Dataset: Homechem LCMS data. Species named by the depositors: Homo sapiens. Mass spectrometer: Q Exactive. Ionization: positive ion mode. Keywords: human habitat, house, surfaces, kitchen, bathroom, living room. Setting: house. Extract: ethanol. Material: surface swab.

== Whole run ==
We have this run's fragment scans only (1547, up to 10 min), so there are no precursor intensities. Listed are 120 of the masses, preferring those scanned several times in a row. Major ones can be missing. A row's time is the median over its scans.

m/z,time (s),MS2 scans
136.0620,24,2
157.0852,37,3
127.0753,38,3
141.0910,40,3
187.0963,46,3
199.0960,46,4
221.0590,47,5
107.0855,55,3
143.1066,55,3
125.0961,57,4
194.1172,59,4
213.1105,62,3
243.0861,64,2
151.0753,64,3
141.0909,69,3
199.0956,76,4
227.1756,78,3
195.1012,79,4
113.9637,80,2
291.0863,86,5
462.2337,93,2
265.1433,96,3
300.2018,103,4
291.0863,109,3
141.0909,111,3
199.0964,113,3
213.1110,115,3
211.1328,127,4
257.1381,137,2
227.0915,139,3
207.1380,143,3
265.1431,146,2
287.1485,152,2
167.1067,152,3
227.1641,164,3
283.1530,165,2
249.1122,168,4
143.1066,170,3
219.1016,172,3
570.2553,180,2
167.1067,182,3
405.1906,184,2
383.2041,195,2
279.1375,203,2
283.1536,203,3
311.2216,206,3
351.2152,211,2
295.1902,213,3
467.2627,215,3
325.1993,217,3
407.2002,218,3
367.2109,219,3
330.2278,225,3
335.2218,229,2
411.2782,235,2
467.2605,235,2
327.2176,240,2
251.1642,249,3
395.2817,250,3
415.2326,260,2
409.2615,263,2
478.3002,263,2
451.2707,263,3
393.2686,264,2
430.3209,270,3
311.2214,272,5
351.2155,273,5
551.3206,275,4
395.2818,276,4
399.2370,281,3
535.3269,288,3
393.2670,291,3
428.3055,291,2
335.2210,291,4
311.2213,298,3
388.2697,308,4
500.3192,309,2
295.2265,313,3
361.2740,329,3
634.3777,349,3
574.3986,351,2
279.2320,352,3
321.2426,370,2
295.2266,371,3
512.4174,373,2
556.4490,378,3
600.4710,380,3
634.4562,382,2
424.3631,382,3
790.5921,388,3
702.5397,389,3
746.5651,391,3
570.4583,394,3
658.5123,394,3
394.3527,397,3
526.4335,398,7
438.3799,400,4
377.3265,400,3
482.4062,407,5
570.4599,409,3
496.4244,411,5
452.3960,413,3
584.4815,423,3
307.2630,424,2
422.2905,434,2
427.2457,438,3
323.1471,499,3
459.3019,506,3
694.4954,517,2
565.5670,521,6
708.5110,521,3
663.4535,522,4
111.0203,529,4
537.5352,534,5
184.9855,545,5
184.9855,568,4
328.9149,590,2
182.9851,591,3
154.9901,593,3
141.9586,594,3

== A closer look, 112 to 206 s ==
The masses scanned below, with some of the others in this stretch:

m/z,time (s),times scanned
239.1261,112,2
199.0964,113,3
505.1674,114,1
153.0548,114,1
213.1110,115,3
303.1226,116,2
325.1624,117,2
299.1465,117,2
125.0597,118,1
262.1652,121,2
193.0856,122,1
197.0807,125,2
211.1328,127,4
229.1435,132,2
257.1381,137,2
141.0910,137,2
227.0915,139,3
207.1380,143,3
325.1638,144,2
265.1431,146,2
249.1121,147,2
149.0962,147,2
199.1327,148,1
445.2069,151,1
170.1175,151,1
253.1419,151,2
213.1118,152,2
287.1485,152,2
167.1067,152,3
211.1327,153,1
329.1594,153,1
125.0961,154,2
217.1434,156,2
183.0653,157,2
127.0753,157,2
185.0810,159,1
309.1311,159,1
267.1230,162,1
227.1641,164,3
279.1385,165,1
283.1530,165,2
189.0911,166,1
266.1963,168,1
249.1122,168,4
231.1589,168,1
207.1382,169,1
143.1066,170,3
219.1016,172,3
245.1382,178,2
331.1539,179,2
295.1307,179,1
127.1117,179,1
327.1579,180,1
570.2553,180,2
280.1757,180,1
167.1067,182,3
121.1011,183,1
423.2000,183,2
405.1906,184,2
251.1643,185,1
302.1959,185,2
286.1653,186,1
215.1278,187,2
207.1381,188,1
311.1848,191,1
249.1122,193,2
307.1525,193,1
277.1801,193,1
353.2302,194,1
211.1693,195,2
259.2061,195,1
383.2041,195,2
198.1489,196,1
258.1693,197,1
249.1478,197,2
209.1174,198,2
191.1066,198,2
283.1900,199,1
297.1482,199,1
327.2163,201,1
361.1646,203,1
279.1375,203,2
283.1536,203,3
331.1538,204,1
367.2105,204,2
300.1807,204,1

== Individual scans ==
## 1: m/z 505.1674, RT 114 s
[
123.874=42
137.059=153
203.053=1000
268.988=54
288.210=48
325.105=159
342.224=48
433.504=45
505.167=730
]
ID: Tentatively Hovetrichoside A, COc1cc(C(CO)C(OC2OC(CO)C(O)C(O)C2O)c2ccc(O)c(OC)c2)ccc1O or a related isomer (C23H30O11, [M+Na]+). Likely class: Stilbenes.
Peaks: m/z 137.059 C8H9O2+ | m/z 203.053 C6H12NaO6+ | m/z 325.105 C17H18NaO5+ | m/z 505.167 precursor

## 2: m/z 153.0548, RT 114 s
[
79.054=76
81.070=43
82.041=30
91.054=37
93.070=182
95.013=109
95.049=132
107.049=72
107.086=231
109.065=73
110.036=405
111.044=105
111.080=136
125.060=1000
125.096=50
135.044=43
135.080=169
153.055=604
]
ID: Composition C8H9O3+; not identified further. Possibly formed in the source.
Peaks: m/z 79.054 C6H7+ loss of C2H2O3 | m/z 81.070 C6H9+ loss of C2O3 | m/z 95.013 C5H3O2+ loss of C3H6O | m/z 95.049 C6H7O+ loss of C2H2O2 | m/z 107.049 C7H7O+ loss of CH2O2 | m/z 109.065 C7H9O+ loss of CO2 | m/z 110.036 C6H6O2+• | m/z 111.044 C6H7O2+ loss of C2H2O | m/z 125.060 C7H9O2+ loss of CO | m/z 135.044 C8H7O2+ loss of H2O | m/z 153.055 precursor

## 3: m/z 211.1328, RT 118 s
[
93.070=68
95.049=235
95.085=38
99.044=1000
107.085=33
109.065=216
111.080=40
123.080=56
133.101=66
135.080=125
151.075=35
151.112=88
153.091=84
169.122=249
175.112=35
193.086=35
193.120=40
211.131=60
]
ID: Composition C12H19O3+; not identified further.
Peaks: m/z 93.070 C7H9+ | m/z 95.049 C6H7O+ | m/z 99.044 C5H7O2+ | m/z 109.065 C7H9O+ | m/z 133.101 C10H13+ loss of C2H6O3 | m/z 151.112 C10H15O+ loss of C2H4O2 | m/z 153.091 C9H13O2+ loss of C3H6O | m/z 169.122 C10H17O2+ loss of C2H2O | m/z 211.131 precursor

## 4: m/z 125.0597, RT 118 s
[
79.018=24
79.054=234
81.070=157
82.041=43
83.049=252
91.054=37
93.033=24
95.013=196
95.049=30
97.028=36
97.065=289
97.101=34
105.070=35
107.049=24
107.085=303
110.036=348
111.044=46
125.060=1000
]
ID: Ion C7H9O2+, likely [M+H]+ of C7H8O2; structure open. Likely class: Phenols.
Possible structures for C7H8O2 [M+H]+ (probability): 12% Guaiacol, COc1ccccc1O | 6% 3-methoxyphenol, COc1cccc(O)c1 | 6% 4-Methoxyphenol, COc1ccc(O)cc1 | 5% Methylhydroquinone, Cc1cc(O)ccc1O | 71% not listed
Peaks: m/z 79.018 C5H3O+ loss of C2H6O | m/z 79.054 C6H7+ loss of CH2O2 | m/z 81.070 C6H9+ loss of CO2 | m/z 83.049 C5H7O+ loss of C2H2O | m/z 93.033 C6H5O+ loss of CH4O | m/z 95.013 C5H3O2+ loss of C2H6 | m/z 95.049 C6H7O+ loss of CH2O | m/z 97.028 C5H5O2+ loss of C2H4 | m/z 97.065 C6H9O+ loss of CO | m/z 107.049 C7H7O+ loss of H2O | m/z 110.036 C6H6O2+• | m/z 111.044 C6H7O2+ loss of CH2 | m/z 125.060 precursor

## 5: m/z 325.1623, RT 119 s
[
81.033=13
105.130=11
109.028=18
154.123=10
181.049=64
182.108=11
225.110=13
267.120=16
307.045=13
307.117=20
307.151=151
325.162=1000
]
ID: Ion C15H26NaO6+, likely [M+Na]+ of C15H26O6; structure open.
Peaks: m/z 81.033 C5H5O+ | m/z 109.028 C6H5O2+ | m/z 225.110 C10H18NaO4+ | m/z 267.120 C12H20NaO5+ loss of C3H6O | m/z 307.151 C15H24NaO5+ loss of H2O | m/z 325.162 precursor

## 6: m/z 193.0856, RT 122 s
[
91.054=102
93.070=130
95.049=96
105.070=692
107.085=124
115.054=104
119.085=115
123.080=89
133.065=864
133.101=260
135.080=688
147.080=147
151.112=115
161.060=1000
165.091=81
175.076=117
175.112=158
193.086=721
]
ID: Composition C11H13O3+; not identified further.
Peaks: m/z 91.054 C7H7+ | m/z 93.070 C7H9+ | m/z 95.049 C6H7O+ loss of C5H6O2 | m/z 105.070 C8H9+ loss of C3H4O3 | m/z 107.085 C8H11+ loss of C3H2O3 | m/z 115.054 C9H7+ loss of C2H6O3 | m/z 119.085 C9H11+ loss of C2H2O3 | m/z 133.065 C9H9O+ loss of C2H4O2 | m/z 147.080 C10H11O+ loss of CH2O2 | m/z 161.060 C10H9O2+ loss of CH4O | m/z 165.091 C10H13O2+ loss of CO | m/z 175.076 C11H11O2+ loss of H2O | m/z 193.086 precursor

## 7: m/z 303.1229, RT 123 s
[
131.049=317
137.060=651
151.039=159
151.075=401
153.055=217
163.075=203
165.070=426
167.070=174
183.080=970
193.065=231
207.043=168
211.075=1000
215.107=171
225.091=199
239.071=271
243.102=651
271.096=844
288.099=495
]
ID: Composition C17H19O5+; not identified further.
Possible structures for C17H18O5 [M+H]+ (probability): 9% COc1cc(C2Oc3cc(OC)c(O)cc3C2C)ccc1O | 8% Griffithane D, COC1=CC(=O)C(CCCc2ccc(O)c(OC)c2)=CC1=O | 5% COC1=CC(=O)C(C(C)Cc2ccc(OC)c(O)c2)=CC1=O | 78% not listed
Peaks: m/z 131.049 C9H7O+ | m/z 137.060 C8H9O2+ | m/z 151.039 C8H7O3+ | m/z 151.075 C9H11O2+ | m/z 153.055 C8H9O3+ | m/z 163.075 C10H11O2+ | m/z 165.070 C13H9+ | m/z 167.070 C9H11O3+ | m/z 183.080 C13H11O+ | m/z 193.065 C14H9O+ | m/z 211.075 C14H11O2+ loss of C3H8O3 | m/z 215.107 C14H15O2+ loss of C3H4O3 | m/z 225.091 C15H13O2+ loss of C2H6O3 | m/z 239.071 C15H11O3+ | m/z 243.102 C15H15O3+ loss of C2H4O2 | m/z 271.096 C16H15O4+ loss of CH4O | m/z 288.099 C16H16O5+•

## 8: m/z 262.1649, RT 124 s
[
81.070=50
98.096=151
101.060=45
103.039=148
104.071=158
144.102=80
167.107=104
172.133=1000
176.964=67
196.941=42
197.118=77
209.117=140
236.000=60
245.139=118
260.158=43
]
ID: Ion formula probably C12H24NO5+.
Peaks: m/z 81.070 C6H9+ | m/z 101.060 C5H9O2+ | m/z 103.039 C4H7O3+ | m/z 167.107 C10H15O2+ | m/z 172.133 C9H18NO2+ loss of C3H6O3 | m/z 209.117 C12H17O3+ loss of 2 H2O + NH3 | m/z 245.139 C12H21O5+ loss of NH3

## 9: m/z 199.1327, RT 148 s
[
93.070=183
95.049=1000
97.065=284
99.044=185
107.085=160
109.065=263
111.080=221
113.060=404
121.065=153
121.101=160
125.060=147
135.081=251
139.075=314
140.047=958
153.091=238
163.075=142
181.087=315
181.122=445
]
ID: Ion C11H19O3+, likely [M+H]+ of C11H18O3; structure open.
Peaks: m/z 93.070 C7H9+ | m/z 95.049 C6H7O+ | m/z 97.065 C6H9O+ | m/z 99.044 C5H7O2+ | m/z 107.085 C8H11+ loss of C3H8O3 | m/z 109.065 C7H9O+ loss of C4H10O2 | m/z 111.080 C7H11O+ loss of C4H8O2 | m/z 113.060 C6H9O2+ loss of C5H10O | m/z 121.065 C8H9O+ | m/z 125.060 C7H9O2+ loss of C4H10O | m/z 139.075 C8H11O2+ loss of C3H8O | m/z 153.091 C9H13O2+ loss of C2H6O | m/z 181.122 C11H17O2+ loss of H2O

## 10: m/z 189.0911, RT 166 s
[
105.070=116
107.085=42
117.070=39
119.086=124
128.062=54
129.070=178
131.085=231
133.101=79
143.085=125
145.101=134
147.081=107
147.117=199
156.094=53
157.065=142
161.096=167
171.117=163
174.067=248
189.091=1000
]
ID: Composition C12H13O2+; not identified further. This scan alone may not settle the call.
Peaks: m/z 105.070 C8H9+ loss of C4H4O2 | m/z 107.085 C8H11+ loss of C4H2O2 | m/z 117.070 C9H9+ loss of C3H4O2 | m/z 119.086 C9H11+ loss of C3H2O2 | m/z 128.062 C10H8+• | m/z 129.070 C10H9+ loss of C2H4O2 | m/z 131.085 C10H11+ loss of C2H2O2 | m/z 133.101 C10H13+ loss of C2O2 | m/z 143.085 C11H11+ loss of CH2O2 | m/z 145.101 C11H13+ loss of CO2 | m/z 147.081 C10H11O+ loss of C2H2O | m/z 157.065 C11H9O+ loss of CH4O | m/z 161.096 C11H13O+ loss of CO | m/z 174.067 C11H10O2+• | m/z 189.091 precursor

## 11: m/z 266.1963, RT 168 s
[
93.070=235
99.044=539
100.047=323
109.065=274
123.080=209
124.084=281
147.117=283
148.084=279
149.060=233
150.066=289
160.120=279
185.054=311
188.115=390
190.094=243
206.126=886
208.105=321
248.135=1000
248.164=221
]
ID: Not annotated.

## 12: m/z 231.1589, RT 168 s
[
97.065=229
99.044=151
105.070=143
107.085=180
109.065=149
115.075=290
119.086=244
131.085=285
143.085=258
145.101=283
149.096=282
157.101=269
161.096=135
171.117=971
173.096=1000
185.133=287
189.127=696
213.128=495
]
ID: Ion formula probably C12H23O4+. Another ion of the same compound would help confirm this.

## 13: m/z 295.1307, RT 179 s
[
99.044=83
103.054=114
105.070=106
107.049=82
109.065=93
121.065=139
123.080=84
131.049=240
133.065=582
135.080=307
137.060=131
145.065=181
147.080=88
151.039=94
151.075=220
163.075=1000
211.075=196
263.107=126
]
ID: By mass alone: 121.065 C8H9O+, 109.065 C7H9O+, 107.049 C7H7O+, 105.070 C8H9+, 103.054 C8H7+, 99.044 C5H7O2+. Ranked ion formulas (unconfirmed): C12H24O6P+, score 0.39.

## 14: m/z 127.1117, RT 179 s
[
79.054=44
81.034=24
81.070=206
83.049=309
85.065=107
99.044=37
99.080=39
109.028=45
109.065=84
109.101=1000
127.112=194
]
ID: Composition C8H15O+; not identified further.
Peaks: m/z 79.054 C6H7+ | m/z 81.070 C6H9+ loss of C2H6O | m/z 83.049 C5H7O+ loss of C3H8 | m/z 85.065 C5H9O+ loss of C3H6 | m/z 109.101 C8H13+ loss of H2O | m/z 127.112 precursor

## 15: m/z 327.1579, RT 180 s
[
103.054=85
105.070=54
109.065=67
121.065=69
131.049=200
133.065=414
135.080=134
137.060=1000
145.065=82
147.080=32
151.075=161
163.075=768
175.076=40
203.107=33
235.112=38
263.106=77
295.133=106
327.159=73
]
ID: Composition C20H23O4+; not identified further.
Peaks: m/z 103.054 C8H7+ | m/z 105.070 C8H9+ | m/z 109.065 C7H9O+ | m/z 121.065 C8H9O+ | m/z 131.049 C9H7O+ | m/z 133.065 C9H9O+ | m/z 137.060 C8H9O2+ | m/z 145.065 C10H9O+ | m/z 151.075 C9H11O2+ | m/z 163.075 C10H11O2+ | m/z 175.076 C11H11O2+ | m/z 263.106 C18H15O2+ | m/z 295.133 C19H19O3+ loss of CH4O | m/z 327.159 precursor

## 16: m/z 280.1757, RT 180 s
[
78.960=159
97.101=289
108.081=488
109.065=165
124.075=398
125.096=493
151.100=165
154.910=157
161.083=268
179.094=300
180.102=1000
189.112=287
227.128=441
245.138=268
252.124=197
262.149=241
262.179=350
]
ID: Composition C12H26NO6+; not identified further.
Peaks: m/z 97.101 C7H13+ | m/z 109.065 C7H9O+ | m/z 151.100 C9H13NO+• | m/z 161.083 C10H11NO+• | m/z 179.094 C10H13NO2+• | m/z 180.102 C10H14NO2+ | m/z 189.112 C9H17O4+ loss of C3H9NO2 | m/z 227.128 C12H19O4+ loss of 2 H2O + NH3 | m/z 245.138 C12H21O5+ loss of H2O + NH3

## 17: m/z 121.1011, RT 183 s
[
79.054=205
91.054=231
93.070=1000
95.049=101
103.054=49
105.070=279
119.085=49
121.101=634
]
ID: Composition C9H13+; not identified further.
Peaks: m/z 79.054 C6H7+ loss of C3H6 | m/z 91.054 C7H7+ loss of C2H6 | m/z 93.070 C7H9+ loss of C2H4 | m/z 105.070 C8H9+ loss of CH4

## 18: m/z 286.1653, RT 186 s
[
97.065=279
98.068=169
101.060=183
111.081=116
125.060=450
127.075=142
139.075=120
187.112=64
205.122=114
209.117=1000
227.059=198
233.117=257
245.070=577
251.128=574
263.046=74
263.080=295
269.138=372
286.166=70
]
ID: Ion C14H24NO5+, likely [M+NH4]+ of C14H20O5; structure open.
Possible structures for C14H20O5 [M+NH4]+ (probability): 24% CC1(C2CCC(C3(C)CCC(=O)O3)O2)CCC(=O)O1 | 76% not listed
Peaks: m/z 97.065 C6H9O+ | m/z 101.060 C5H9O2+ | m/z 111.081 C7H11O+ | m/z 125.060 C7H9O2+ | m/z 127.075 C7H11O2+ | m/z 139.075 C8H11O2+ | m/z 187.112 C13H15O+ | m/z 205.122 C13H17O2+ | m/z 209.117 C12H17O3+ loss of C2H7NO2 | m/z 233.117 C14H17O3+ loss of 2 H2O + NH3 | m/z 251.128 C14H19O4+ loss of H2O + NH3 | m/z 269.138 C14H21O5+ loss of NH3 | m/z 286.166 precursor

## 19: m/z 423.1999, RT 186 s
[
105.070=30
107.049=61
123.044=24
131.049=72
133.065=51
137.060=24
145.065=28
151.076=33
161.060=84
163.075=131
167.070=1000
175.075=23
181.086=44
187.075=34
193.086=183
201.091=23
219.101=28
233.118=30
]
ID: Tentatively 5,5'-Dimethoxysecoisolariciresinol, COc1cc(CC(CO)C(CO)Cc2cc(OC)c(O)c(OC)c2)cc(OC)c1O (C22H30O8, [M+H]+). Likely class: Dibenzylbutane lignans.
Possible structures for C22H30O8 [M+H]+ (probability): 56% 5,5'-Dimethoxysecoisolariciresinol, COc1cc(CC(CO)C(CO)Cc2cc(OC)c(O)c(OC)c2)cc(OC)c1O | 4% COc1cc(CC(O)C(O)CC(O)CCc2cc(OC)c(O)c(OC)c2)ccc1O | 40% not listed
Peaks: m/z 107.049 C7H7O+ | m/z 131.049 C9H7O+ | m/z 133.065 C9H9O+ | m/z 161.060 C10H9O2+ | m/z 163.075 C10H11O2+ | m/z 167.070 C9H11O3+ | m/z 181.086 C10H13O3+ | m/z 193.086 C11H13O3+

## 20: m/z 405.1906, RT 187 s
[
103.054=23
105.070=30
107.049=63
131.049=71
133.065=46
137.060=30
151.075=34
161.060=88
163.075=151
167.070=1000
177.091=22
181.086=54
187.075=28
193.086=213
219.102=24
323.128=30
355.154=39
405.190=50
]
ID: Comes out with scan 19, and together they fit one molecule, C22H30O8, as [M+H]+ there and [M+H-H2O]+ here. The ion is then C22H29O7+.
Peaks: m/z 107.049 C7H7O+ | m/z 131.049 C9H7O+ | m/z 133.065 C9H9O+ | m/z 161.060 C10H9O2+ | m/z 163.075 C10H11O2+ | m/z 167.070 C9H11O3+ | m/z 181.086 C10H13O3+ | m/z 193.086 C11H13O3+ | m/z 405.190 precursor

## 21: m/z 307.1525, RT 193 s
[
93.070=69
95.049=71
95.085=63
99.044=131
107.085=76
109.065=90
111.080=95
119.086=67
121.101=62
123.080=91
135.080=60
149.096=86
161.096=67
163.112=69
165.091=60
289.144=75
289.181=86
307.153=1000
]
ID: Ion C15H24NaO5+, likely [M+Na]+ of C15H24O5; structure open.
Peaks: m/z 93.070 C7H9+ | m/z 95.049 C6H7O+ | m/z 95.085 C7H11+ | m/z 99.044 C5H7O2+ | m/z 107.085 C8H11+ | m/z 109.065 C7H9O+ | m/z 111.080 C7H11O+ | m/z 119.086 C9H11+ | m/z 149.096 C10H13O+ | m/z 161.096 C11H13O+ | m/z 163.112 C11H15O+ | m/z 165.091 C10H13O2+ | m/z 307.153 precursor

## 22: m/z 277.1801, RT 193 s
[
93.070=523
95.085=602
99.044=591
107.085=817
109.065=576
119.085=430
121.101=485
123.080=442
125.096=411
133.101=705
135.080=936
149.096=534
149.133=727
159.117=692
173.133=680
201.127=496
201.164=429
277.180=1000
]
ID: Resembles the [M+H]+ spectrum of 7alpha-Hydroxydehydrocostus lactone (C=C1CCC2(O)C(=C)C(=O)OC2C2C(=C)CCC12, m/z 247.1329); the precursor differs by +C2H6. That gives C17H24O3 ([M+H]+). The formula is firmer than the structure.
Peaks: m/z 93.070 C7H9+ | m/z 95.085 C7H11+ | m/z 99.044 C5H7O2+ | m/z 107.085 C8H11+ | m/z 109.065 C7H9O+ | m/z 119.085 C9H11+ | m/z 133.101 C10H13+ | m/z 149.096 C10H13O+ | m/z 149.133 C11H17+ | m/z 159.117 C12H15+ | m/z 173.133 C13H17+ | m/z 201.127 C14H17O+ loss of C3H8O2 | m/z 277.180 precursor

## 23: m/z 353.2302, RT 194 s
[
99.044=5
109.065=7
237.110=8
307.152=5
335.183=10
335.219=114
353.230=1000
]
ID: Ion C18H34NaO5+, likely [M+Na]+ of C18H34O5; structure open.
Peaks: m/z 99.044 C5H7O2+ | m/z 109.065 C7H9O+ | m/z 237.110 C11H18NaO4+ | m/z 335.219 C18H32NaO4+ loss of H2O | m/z 353.230 precursor

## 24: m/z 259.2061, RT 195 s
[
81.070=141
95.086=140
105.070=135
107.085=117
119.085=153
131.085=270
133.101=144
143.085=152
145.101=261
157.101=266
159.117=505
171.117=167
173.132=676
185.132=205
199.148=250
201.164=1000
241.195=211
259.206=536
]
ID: Composition C18H27O+; not identified further.
Peaks: m/z 81.070 C6H9+ | m/z 95.086 C7H11+ | m/z 105.070 C8H9+ | m/z 107.085 C8H11+ | m/z 119.085 C9H11+ | m/z 131.085 C10H11+ | m/z 133.101 C10H13+ | m/z 143.085 C11H11+ | m/z 145.101 C11H13+ | m/z 157.101 C12H13+ | m/z 159.117 C12H15+ | m/z 171.117 C13H15+ loss of C5H12O | m/z 173.132 C13H17+ loss of C5H10O | m/z 185.132 C14H17+ loss of C4H10O | m/z 199.148 C15H19+ loss of C3H8O | m/z 201.164 C15H21+ loss of C3H6O | m/z 241.195 C18H25+ loss of H2O | m/z 259.206 precursor

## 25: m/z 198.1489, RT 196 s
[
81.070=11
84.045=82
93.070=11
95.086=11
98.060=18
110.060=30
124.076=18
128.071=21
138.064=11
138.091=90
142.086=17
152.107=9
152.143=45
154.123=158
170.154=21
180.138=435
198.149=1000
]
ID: Composition C11H20NO2+; not identified further.
Possible structures for C11H19NO2 [M+H]+ (probability): 8% CCCC1CC(O)CC2CCC(=O)N12 | 3% N-[(2E)-4-oxo-non-2-enylidene]-ethanolamine, CCCCCC(=O)C=CC=NCCO | 89% not listed
Peaks: m/z 84.045 C4H6NO+ | m/z 98.060 C5H8NO+ | m/z 110.060 C6H8NO+ loss of C5H12O | m/z 124.076 C7H10NO+ loss of C4H10O | m/z 128.071 C6H10NO2+ loss of C5H10 | m/z 138.091 C8H12NO+ loss of C3H8O | m/z 152.143 C10H18N+ loss of CH2O2 | m/z 154.123 C9H16NO+ loss of C2H4O | m/z 170.154 C10H20NO+ loss of CO | m/z 180.138 C11H18NO+ loss of H2O | m/z 198.149 precursor

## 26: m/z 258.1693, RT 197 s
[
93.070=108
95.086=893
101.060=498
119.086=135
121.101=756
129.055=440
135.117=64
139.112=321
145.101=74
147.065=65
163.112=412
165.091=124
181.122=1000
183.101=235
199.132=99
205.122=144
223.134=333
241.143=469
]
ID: Ion C13H24NO4+, likely [M+NH4]+ of C13H20O4; structure open.
Peaks: m/z 93.070 C7H9+ | m/z 95.086 C7H11+ | m/z 101.060 C5H9O2+ | m/z 119.086 C9H11+ | m/z 129.055 C6H9O3+ | m/z 135.117 C10H15+ | m/z 139.112 C9H15O+ | m/z 145.101 C11H13+ | m/z 147.065 C6H11O4+ | m/z 163.112 C11H15O+ | m/z 165.091 C10H13O2+ | m/z 181.122 C11H17O2+ loss of C2H7NO2 | m/z 183.101 C10H15O3+ loss of C3H9NO | m/z 199.132 C11H19O3+ loss of C2H5NO | m/z 205.122 C13H17O2+ loss of 2 H2O + NH3 | m/z 223.134 C13H19O3+ loss of H2O + NH3 | m/z 241.143 C13H21O4+ loss of NH3

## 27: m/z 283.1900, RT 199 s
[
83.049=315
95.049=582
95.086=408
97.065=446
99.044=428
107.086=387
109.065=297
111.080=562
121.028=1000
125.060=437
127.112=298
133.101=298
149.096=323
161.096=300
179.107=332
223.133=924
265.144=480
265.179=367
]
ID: Ion C16H27O4+, likely [M+H]+ of C16H26O4; structure open.
Peaks: m/z 83.049 C5H7O+ | m/z 95.049 C6H7O+ | m/z 95.086 C7H11+ | m/z 97.065 C6H9O+ | m/z 99.044 C5H7O2+ | m/z 107.086 C8H11+ | m/z 109.065 C7H9O+ | m/z 111.080 C7H11O+ | m/z 121.028 C7H5O2+ | m/z 125.060 C7H9O2+ | m/z 127.112 C8H15O+ | m/z 133.101 C10H13+ | m/z 149.096 C10H13O+ | m/z 179.107 C11H15O2+ | m/z 223.133 C13H19O3+ loss of C3H8O | m/z 265.179 C16H25O3+ loss of H2O

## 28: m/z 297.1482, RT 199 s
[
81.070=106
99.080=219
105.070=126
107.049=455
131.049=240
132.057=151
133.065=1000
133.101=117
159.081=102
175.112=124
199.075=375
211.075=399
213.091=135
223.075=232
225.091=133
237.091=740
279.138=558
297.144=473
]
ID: Composition C19H21O3+; not identified further.
Peaks: m/z 81.070 C6H9+ | m/z 99.080 C6H11O+ | m/z 105.070 C8H9+ | m/z 107.049 C7H7O+ | m/z 131.049 C9H7O+ | m/z 132.057 C9H8O+• | m/z 133.065 C9H9O+ | m/z 133.101 C10H13+ | m/z 159.081 C11H11O+ | m/z 175.112 C12H15O+ | m/z 199.075 C13H11O2+ loss of C6H10O | m/z 211.075 C14H11O2+ loss of C5H10O | m/z 213.091 C14H13O2+ loss of C5H8O | m/z 223.075 C15H11O2+ loss of C4H10O | m/z 225.091 C15H13O2+ loss of C4H8O | m/z 237.091 C16H13O2+ loss of C3H8O | m/z 279.138 C19H19O2+ loss of H2O

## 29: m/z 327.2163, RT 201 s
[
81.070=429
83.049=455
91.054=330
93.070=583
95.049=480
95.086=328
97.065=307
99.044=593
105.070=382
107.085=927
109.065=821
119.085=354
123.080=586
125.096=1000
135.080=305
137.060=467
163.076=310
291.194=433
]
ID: Ion C18H31O5+, likely [M+H]+ of C18H30O5; structure open.
Peaks: m/z 81.070 C6H9+ | m/z 83.049 C5H7O+ | m/z 91.054 C7H7+ | m/z 93.070 C7H9+ | m/z 95.049 C6H7O+ | m/z 95.086 C7H11+ | m/z 97.065 C6H9O+ | m/z 99.044 C5H7O2+ | m/z 105.070 C8H9+ | m/z 107.085 C8H11+ | m/z 109.065 C7H9O+ | m/z 119.085 C9H11+ | m/z 137.060 C8H9O2+ | m/z 163.076 C10H11O2+

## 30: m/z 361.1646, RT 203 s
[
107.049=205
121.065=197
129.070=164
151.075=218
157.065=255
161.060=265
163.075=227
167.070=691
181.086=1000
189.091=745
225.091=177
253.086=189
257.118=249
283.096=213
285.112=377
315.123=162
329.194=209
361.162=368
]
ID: Composition C20H25O6+; not identified further.
Peaks: m/z 107.049 C7H7O+ | m/z 121.065 C8H9O+ | m/z 129.070 C10H9+ | m/z 151.075 C9H11O2+ | m/z 157.065 C11H9O+ | m/z 161.060 C10H9O2+ | m/z 163.075 C10H11O2+ | m/z 167.070 C9H11O3+ | m/z 181.086 C10H13O3+ | m/z 189.091 C12H13O2+ | m/z 225.091 C15H13O2+ | m/z 257.118 C16H17O3+ | m/z 283.096 C17H15O4+ | m/z 285.112 C17H17O4+ loss of C3H8O2 | m/z 315.123 C18H19O5+ loss of C2H6O | m/z 361.162 precursor

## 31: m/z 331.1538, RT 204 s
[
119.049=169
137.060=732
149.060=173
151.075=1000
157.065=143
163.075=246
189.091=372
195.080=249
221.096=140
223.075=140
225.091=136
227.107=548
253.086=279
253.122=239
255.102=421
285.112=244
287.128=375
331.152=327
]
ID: Composition C19H23O5+; not identified further.
Peaks: m/z 119.049 C8H7O+ | m/z 137.060 C8H9O2+ | m/z 149.060 C9H9O2+ | m/z 151.075 C9H11O2+ | m/z 157.065 C11H9O+ | m/z 163.075 C10H11O2+ | m/z 189.091 C12H13O2+ | m/z 195.080 C14H11O+ | m/z 221.096 C16H13O+ | m/z 225.091 C15H13O2+ | m/z 227.107 C15H15O2+ | m/z 253.086 C16H13O3+ | m/z 253.122 C17H17O2+ loss of C2H6O3 | m/z 255.102 C16H15O3+ loss of C3H8O2 | m/z 285.112 C17H17O4+ loss of C2H6O | m/z 287.128 C17H19O4+ loss of C2H4O | m/z 331.152 precursor

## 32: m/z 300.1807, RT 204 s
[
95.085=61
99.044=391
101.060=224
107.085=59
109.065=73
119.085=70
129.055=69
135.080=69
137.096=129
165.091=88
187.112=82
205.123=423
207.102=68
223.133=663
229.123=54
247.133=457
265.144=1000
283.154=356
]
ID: Ion C15H26NO5+, likely [M+NH4]+ of C15H22O5; structure open.
Possible structures for C15H22O5 [M+NH4]+ (probability): 13% 2,5,8,11,14-Pentadecanepentone, CC(=O)CCC(=O)CCC(=O)CCC(=O)CCC(C)=O | 87% not listed
Peaks: m/z 95.085 C7H11+ | m/z 99.044 C5H7O2+ | m/z 101.060 C5H9O2+ | m/z 107.085 C8H11+ | m/z 109.065 C7H9O+ | m/z 119.085 C9H11+ | m/z 129.055 C6H9O3+ | m/z 137.096 C9H13O+ | m/z 165.091 C10H13O2+ | m/z 187.112 C13H15O+ | m/z 205.123 C13H17O2+ | m/z 207.102 C12H15O3+ | m/z 223.133 C13H19O3+ loss of C2H7NO2 | m/z 229.123 C15H17O2+ | m/z 247.133 C15H19O3+ loss of 2 H2O + NH3 | m/z 265.144 C15H21O4+ loss of H2O + NH3 | m/z 283.154 C15H23O5+ loss of NH3

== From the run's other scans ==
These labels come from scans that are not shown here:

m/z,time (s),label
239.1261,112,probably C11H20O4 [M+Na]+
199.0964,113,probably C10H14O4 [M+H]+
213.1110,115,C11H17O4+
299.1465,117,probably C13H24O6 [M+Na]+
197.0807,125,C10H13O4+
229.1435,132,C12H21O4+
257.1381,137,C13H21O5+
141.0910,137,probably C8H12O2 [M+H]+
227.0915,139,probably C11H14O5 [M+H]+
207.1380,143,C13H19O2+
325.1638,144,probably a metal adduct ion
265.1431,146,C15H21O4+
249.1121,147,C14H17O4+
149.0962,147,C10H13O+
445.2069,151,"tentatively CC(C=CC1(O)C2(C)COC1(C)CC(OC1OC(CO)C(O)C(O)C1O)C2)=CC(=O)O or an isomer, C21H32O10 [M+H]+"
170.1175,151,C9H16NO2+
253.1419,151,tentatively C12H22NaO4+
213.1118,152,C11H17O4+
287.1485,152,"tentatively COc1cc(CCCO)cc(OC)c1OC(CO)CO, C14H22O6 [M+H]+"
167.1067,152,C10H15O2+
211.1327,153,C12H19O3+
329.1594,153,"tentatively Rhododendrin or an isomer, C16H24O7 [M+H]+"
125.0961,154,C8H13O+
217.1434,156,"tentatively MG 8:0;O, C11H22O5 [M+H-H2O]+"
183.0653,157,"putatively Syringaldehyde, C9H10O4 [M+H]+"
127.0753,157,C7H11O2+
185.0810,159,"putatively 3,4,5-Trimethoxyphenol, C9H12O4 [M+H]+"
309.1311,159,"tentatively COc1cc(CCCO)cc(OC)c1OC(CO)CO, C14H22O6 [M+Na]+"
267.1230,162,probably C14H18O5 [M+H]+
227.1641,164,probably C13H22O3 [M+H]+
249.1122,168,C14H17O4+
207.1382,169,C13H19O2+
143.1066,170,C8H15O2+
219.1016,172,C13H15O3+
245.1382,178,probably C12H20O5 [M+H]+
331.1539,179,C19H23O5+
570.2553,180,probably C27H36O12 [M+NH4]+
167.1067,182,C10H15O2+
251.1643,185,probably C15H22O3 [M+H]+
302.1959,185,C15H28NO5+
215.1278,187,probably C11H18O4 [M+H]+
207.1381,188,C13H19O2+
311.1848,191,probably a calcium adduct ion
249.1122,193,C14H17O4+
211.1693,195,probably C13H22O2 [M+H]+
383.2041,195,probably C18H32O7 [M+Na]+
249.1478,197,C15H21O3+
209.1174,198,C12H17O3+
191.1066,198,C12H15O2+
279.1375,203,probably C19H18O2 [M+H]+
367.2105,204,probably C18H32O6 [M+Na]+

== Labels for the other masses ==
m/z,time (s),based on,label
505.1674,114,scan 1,"tentatively Hovetrichoside A or an isomer, C23H30O11 [M+Na]+"
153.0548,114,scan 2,C8H9O3+
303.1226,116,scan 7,C17H19O5+
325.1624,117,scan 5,probably C15H26O6 [M+Na]+
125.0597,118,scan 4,probably C7H8O2 [M+H]+
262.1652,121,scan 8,tentatively C12H24NO5+
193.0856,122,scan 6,C11H13O3+
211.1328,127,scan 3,C12H19O3+
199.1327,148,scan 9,probably C11H18O3 [M+H]+
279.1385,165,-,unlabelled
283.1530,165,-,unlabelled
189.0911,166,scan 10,probably C12H13O2+
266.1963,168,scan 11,unlabelled
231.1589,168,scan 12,tentatively C12H23O4+
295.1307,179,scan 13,unlabelled
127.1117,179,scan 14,C8H15O+
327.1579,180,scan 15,C20H23O4+
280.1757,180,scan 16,C12H26NO6+
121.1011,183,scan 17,C9H13+
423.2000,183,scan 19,"tentatively 5,5'-Dimethoxysecoisolariciresinol, C22H30O8 [M+H]+"
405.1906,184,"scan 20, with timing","probably [M+H-H2O]+ of the molecule that gives 423.2000 (tentatively 5,5'-Dimethoxysecoisolariciresinol)"
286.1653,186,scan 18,probably C14H20O5 [M+NH4]+
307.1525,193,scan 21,probably C15H24O5 [M+Na]+
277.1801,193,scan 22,probably C17H24O3 [M+H]+
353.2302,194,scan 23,probably C18H34O5 [M+Na]+
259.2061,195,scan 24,C18H27O+
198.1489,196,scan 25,C11H20NO2+
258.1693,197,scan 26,probably C13H20O4 [M+NH4]+
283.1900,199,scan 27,probably C16H26O4 [M+H]+
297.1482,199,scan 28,C19H21O3+
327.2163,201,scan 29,probably C18H30O5 [M+H]+
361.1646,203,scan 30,C20H25O6+
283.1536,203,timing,probably [M+H]+ of the molecule that gives 300.1807 (C15H22O5)
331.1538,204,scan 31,C19H23O5+
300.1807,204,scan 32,probably C15H22O5 [M+NH4]+

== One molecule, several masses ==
- At 183 s, 2 masses probably come from one molecule, tentatively 5,5'-Dimethoxysecoisolariciresinol (C22H30O8): 423.2000 [M+H]+ and 405.1906 [M+H-H2O]+.
- At 204 s, 2 masses probably come from one molecule, C15H22O5: 300.1807 [M+NH4]+ and 283.1536 [M+H]+.